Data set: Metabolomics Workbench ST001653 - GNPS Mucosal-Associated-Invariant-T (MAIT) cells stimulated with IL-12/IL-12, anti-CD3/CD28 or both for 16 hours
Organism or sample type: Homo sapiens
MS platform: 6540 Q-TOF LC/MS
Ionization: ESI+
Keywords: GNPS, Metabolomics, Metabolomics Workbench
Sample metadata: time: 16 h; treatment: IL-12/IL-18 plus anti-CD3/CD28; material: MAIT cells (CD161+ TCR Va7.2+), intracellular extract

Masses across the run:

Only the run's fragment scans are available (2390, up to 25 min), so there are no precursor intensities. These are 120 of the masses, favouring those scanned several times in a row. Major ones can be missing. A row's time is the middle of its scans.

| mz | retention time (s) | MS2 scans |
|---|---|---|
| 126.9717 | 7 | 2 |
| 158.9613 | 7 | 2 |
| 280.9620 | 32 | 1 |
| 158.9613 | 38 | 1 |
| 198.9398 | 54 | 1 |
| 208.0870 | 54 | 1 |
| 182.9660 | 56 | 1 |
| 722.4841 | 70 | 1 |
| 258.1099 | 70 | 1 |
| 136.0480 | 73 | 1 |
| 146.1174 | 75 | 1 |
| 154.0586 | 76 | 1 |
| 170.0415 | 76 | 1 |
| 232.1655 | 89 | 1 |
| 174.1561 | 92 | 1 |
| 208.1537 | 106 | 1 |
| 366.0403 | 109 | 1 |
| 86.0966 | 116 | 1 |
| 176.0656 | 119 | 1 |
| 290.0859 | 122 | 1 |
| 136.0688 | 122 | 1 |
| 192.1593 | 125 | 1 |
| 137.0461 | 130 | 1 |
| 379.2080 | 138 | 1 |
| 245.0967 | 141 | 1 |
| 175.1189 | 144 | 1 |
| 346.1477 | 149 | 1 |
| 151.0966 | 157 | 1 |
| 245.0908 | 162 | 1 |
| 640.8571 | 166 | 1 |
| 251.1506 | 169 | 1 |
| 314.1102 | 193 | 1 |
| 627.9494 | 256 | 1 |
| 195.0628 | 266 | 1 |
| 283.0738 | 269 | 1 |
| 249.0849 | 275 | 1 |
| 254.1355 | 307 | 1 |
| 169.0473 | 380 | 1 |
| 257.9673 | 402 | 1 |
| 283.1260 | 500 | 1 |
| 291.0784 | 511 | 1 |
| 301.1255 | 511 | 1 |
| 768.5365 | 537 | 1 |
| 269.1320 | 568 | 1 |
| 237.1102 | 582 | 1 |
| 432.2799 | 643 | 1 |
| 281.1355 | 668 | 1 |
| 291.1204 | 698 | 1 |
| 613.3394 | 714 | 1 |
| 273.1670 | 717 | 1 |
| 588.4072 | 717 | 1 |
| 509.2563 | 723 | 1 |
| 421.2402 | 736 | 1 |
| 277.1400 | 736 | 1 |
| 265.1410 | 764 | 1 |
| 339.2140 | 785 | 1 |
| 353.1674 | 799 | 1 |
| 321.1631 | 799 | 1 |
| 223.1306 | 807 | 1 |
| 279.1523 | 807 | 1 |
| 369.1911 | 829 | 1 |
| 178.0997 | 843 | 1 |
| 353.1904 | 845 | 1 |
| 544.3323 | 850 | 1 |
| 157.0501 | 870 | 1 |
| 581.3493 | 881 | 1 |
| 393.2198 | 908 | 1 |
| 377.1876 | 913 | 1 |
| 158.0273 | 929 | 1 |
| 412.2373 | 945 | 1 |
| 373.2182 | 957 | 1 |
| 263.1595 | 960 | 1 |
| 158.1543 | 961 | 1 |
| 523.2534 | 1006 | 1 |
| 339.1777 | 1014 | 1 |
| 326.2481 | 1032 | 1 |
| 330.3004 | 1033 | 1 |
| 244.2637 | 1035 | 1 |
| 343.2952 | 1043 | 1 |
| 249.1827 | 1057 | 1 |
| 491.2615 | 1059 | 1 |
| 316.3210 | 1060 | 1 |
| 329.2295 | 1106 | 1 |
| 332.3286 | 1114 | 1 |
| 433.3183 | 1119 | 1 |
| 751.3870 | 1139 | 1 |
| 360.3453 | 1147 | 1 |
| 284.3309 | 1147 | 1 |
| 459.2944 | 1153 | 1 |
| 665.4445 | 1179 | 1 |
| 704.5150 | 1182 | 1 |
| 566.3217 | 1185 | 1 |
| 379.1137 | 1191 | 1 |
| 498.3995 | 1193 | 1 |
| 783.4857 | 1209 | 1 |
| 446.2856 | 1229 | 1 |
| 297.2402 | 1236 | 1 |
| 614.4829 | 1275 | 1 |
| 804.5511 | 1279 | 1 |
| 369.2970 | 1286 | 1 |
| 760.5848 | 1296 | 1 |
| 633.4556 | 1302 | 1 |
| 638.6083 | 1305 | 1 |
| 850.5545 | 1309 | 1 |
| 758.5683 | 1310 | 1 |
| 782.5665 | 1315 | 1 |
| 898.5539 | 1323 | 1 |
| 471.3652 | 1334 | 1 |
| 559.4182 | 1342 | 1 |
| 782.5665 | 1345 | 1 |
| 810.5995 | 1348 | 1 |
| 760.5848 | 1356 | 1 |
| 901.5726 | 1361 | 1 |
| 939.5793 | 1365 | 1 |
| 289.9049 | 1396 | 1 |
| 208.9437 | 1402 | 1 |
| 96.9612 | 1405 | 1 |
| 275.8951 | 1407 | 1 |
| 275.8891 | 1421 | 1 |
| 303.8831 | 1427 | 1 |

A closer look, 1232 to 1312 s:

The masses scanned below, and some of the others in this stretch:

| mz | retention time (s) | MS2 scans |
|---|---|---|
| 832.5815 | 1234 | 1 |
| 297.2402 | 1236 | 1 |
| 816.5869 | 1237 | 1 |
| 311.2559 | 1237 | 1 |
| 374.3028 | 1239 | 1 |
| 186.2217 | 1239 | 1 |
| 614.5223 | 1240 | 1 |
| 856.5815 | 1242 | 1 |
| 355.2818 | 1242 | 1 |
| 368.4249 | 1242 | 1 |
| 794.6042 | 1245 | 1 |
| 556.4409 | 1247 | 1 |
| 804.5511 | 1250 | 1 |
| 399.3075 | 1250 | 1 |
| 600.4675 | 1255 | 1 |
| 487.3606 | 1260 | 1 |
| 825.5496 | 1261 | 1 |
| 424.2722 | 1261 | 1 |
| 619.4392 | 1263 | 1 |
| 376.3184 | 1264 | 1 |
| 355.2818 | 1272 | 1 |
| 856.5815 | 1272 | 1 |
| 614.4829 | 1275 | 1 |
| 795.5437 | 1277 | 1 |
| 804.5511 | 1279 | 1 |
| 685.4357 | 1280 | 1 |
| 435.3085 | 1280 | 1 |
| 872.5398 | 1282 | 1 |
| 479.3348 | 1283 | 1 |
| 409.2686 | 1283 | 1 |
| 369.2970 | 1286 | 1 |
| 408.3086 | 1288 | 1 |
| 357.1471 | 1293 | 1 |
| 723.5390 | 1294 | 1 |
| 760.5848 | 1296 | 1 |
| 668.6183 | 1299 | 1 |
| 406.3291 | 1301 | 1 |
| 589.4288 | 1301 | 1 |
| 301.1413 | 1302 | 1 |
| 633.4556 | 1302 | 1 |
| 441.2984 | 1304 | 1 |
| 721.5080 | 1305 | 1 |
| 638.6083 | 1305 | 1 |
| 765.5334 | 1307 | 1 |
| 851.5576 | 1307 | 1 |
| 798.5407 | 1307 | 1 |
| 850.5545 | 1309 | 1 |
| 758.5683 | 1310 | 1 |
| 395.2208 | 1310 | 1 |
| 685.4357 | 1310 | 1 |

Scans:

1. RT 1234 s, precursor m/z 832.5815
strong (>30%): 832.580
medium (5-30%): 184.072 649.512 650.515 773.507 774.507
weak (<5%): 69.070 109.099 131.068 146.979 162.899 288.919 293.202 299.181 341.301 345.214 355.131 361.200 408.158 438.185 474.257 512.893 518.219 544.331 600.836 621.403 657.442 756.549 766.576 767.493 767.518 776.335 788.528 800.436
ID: Tentative composition C46H84NNaO8P+. Confidence 0.82. Likely class: Glycerophospholipids.
Peak assignments:
832.580 = precursor
774.507 = C42H74NNaO8P+ loss of C4H10
773.507 = C43H75NaO8P+ loss of C3H9N
756.549 = C40H80NNaO8P+ loss of C6H4
544.331 = C30H50NaO5P+•
474.257 = C21H42NNaO7P+
299.181 = C14H28NaO5+
69.070 = C5H9+

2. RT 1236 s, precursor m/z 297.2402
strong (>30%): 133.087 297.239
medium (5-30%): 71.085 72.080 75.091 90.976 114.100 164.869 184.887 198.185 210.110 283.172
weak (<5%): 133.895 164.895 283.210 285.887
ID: Fragments with one fitting formula: 75.091 C3H11N2+, 72.080 C4H10N+, 71.085 C5H11+. No formula scored well. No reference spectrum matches.

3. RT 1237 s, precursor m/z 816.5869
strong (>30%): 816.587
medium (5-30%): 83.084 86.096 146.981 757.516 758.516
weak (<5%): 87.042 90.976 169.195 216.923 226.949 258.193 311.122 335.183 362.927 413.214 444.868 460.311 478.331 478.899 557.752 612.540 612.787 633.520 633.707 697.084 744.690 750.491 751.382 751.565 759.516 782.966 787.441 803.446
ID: C46H84NNaO7P+; most likely C46H84NO7P as [M+Na]+. No structure assigned.

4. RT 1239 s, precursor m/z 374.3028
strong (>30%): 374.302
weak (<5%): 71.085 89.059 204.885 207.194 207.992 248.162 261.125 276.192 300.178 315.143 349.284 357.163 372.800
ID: Fragments with one fitting formula: 89.059 C4H9O2+, 71.085 C5H11+. No formula scored well. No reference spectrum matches.

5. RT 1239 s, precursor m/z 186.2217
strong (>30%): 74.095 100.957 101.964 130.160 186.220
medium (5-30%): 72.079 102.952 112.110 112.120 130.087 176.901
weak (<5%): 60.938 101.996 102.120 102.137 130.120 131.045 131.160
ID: The ion is C12H28N+. This scan alone may not settle the call.

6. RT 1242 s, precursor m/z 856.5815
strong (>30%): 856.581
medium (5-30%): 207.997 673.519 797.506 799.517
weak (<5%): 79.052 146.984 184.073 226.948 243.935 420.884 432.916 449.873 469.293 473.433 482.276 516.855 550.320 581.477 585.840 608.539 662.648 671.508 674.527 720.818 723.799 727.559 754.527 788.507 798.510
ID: C48H84NNaO8P+; most likely C48H84NO8P as [M+Na]+. No structure assigned. Confidence 0.77.
Peak assignments:
856.581 = precursor
797.506 = C45H75NaO8P+ loss of C3H9N
207.997 = C3H8NNaO6P+
146.984 = C4H4O4P+

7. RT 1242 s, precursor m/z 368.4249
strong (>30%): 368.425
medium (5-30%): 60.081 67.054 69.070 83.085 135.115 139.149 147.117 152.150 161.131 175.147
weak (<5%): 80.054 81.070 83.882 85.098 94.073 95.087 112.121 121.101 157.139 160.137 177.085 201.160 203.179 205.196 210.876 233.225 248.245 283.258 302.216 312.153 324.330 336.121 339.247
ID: Tentative composition C25H54N+.

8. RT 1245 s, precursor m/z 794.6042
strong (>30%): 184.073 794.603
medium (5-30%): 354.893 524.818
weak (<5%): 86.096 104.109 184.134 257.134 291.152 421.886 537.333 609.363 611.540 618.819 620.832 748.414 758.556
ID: ether phosphatidylcholine; PC O-38:5; C46H84NO7P; [M+H]+.
Peak assignments:
794.603 = precursor
184.073 = C5H15NO4P+
86.096 = C5H12N+

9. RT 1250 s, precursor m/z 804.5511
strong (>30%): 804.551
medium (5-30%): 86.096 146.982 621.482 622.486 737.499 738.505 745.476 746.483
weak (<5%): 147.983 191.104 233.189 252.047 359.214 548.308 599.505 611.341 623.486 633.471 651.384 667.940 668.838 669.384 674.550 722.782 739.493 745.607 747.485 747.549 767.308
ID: The ion is C44H80NNaO8P+. Confidence 0.95. Likely class: Glycerophospholipids.
Peak assignments:
804.551 = precursor
747.485 = C40H71NNaO8P+•
745.476 = C41H71NaO8P+ loss of C3H9N
599.505 = C39H67O4+
233.189 = C16H25O+
191.104 = C10H16NaO2+
146.982 = C2H5NaO4P+
86.096 = C5H12N+

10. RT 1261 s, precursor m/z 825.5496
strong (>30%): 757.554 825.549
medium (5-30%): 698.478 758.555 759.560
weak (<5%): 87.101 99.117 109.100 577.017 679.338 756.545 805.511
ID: Tentative composition C40H82NaO15+. Another ion of the same compound would help confirm this. Much of the strong signal is not assigned to this ion.

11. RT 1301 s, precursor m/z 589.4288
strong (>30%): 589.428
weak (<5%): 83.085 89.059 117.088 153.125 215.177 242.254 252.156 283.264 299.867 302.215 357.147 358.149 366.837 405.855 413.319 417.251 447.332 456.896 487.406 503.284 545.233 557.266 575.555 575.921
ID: Tentative composition C30H62NaO9+. Another ion of the same compound would help confirm this.

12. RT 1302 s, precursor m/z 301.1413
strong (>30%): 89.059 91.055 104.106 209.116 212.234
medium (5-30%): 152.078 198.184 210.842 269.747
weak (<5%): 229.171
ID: Tentative composition C16H22NaO4+. Confidence 0.73.
Peak assignments:
209.116 = C12H17O3+ loss of C4H5NaO
91.055 = C7H7+

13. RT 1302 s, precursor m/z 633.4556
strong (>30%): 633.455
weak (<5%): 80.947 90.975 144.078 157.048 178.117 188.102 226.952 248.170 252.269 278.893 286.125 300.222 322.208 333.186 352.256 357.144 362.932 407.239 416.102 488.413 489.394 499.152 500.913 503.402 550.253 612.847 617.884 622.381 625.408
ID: Tentative composition C32H66NaO10+. Another ion of the same compound would help confirm this.

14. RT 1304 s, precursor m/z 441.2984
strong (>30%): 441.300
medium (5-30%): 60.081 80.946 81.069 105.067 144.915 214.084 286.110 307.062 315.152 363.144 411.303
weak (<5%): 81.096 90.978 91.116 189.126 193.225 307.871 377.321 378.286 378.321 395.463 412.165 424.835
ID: Tentative composition C26H42NaO4+. Another ion of the same compound would help confirm this.

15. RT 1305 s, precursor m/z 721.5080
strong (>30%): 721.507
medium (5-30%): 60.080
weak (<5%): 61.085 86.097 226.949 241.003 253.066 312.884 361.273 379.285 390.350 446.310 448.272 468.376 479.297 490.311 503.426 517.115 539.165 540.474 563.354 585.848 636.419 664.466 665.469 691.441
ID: Fragments with one fitting formula: 86.097 C5H12N+, 60.080 C3H10N+. No formula scored well. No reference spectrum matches.

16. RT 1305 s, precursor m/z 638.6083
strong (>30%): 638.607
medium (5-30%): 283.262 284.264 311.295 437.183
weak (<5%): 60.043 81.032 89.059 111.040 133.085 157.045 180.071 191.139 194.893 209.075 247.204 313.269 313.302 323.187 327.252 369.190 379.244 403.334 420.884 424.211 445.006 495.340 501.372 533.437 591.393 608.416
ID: Tentative composition C40H80NO4+.

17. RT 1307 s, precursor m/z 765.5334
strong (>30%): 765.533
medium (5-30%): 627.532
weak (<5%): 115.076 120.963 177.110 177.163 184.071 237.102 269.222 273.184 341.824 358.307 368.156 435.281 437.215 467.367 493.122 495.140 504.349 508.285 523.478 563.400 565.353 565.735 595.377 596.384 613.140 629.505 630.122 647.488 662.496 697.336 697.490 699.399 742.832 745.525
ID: Neutral losses: HF to 745.525. Fragments with one fitting formula: 115.076 C6H11O2+. No formula scored well. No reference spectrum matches.

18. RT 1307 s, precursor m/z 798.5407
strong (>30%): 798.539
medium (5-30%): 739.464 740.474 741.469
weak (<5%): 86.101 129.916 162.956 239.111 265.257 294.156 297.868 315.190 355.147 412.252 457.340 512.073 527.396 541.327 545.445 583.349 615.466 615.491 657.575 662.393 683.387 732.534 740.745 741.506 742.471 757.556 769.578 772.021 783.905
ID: Tentative composition C45H78NNaO7P+.

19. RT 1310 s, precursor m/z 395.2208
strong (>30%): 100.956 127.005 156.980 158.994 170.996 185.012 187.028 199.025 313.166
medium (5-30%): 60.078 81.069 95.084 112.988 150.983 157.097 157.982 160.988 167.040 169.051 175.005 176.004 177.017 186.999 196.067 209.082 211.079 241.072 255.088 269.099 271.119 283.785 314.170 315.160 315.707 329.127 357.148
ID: Fragments with one fitting formula: 157.097 C7H13N2O2+, 81.069 C6H9+. No formula scored well. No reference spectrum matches.

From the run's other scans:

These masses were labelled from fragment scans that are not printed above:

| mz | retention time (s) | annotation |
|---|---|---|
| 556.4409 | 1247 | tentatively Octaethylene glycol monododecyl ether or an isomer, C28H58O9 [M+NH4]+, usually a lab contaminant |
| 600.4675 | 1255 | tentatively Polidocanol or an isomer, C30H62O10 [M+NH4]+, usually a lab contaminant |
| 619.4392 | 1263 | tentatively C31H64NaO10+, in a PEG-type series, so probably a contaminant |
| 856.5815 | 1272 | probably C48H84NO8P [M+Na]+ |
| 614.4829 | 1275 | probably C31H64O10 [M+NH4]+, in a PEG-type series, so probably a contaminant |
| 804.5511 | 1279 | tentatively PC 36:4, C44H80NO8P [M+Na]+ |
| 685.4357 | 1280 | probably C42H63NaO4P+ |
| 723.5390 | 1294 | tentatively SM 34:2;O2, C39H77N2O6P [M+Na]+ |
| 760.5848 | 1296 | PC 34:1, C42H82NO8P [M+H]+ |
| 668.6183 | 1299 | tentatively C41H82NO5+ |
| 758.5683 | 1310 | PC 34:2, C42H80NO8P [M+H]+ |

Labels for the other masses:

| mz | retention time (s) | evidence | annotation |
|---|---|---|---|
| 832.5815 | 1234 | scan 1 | tentatively C46H84NNaO8P+ |
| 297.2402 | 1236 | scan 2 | not assigned |
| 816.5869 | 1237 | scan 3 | probably C46H84NO7P [M+Na]+ |
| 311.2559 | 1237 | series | probably an ethoxylated polymer, one of a series 44.026 Da apart in neutral mass |
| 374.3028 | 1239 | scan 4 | not assigned |
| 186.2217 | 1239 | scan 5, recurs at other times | probably C12H28N+ (perhaps background, or a peak's tail) |
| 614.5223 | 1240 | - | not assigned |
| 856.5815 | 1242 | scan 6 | probably C48H84NO8P [M+Na]+ |
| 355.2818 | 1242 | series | probably an ethoxylated polymer, one of a series 44.026 Da apart in neutral mass |
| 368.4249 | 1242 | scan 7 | tentatively C25H54N+ |
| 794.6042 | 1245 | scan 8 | PC O-38:5, C46H84NO7P [M+H]+ |
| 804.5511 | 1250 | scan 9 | C44H80NNaO8P+ |
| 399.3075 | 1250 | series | probably an ethoxylated polymer, one of a series 44.026 Da apart in neutral mass |
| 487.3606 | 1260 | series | probably an ethoxylated polymer, one of a series 44.026 Da apart in neutral mass |
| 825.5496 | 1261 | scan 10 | tentatively C40H82NaO15+ (the spectrum may be mixed) |
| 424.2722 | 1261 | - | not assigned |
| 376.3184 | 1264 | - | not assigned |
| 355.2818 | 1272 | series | probably an ethoxylated polymer, one of a series 44.026 Da apart in neutral mass |
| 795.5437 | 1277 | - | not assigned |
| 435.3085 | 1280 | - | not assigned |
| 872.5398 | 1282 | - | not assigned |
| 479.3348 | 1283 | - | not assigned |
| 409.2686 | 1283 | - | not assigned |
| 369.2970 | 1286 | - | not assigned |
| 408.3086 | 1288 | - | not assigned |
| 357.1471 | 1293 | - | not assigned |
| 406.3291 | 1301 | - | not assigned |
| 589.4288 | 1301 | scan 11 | tentatively C30H62NaO9+ |
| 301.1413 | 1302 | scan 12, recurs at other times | tentatively C16H22NaO4+ (perhaps background, or a peak's tail) |
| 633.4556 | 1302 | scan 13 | tentatively C32H66NaO10+ |
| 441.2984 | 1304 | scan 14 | tentatively C26H42NaO4+ |
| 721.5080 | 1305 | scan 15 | not assigned |
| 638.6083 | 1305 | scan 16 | tentatively C40H80NO4+ |
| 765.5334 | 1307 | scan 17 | not assigned |
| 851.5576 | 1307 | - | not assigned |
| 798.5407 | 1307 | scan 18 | tentatively C45H78NNaO7P+ |
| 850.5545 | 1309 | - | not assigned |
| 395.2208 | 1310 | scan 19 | not assigned |
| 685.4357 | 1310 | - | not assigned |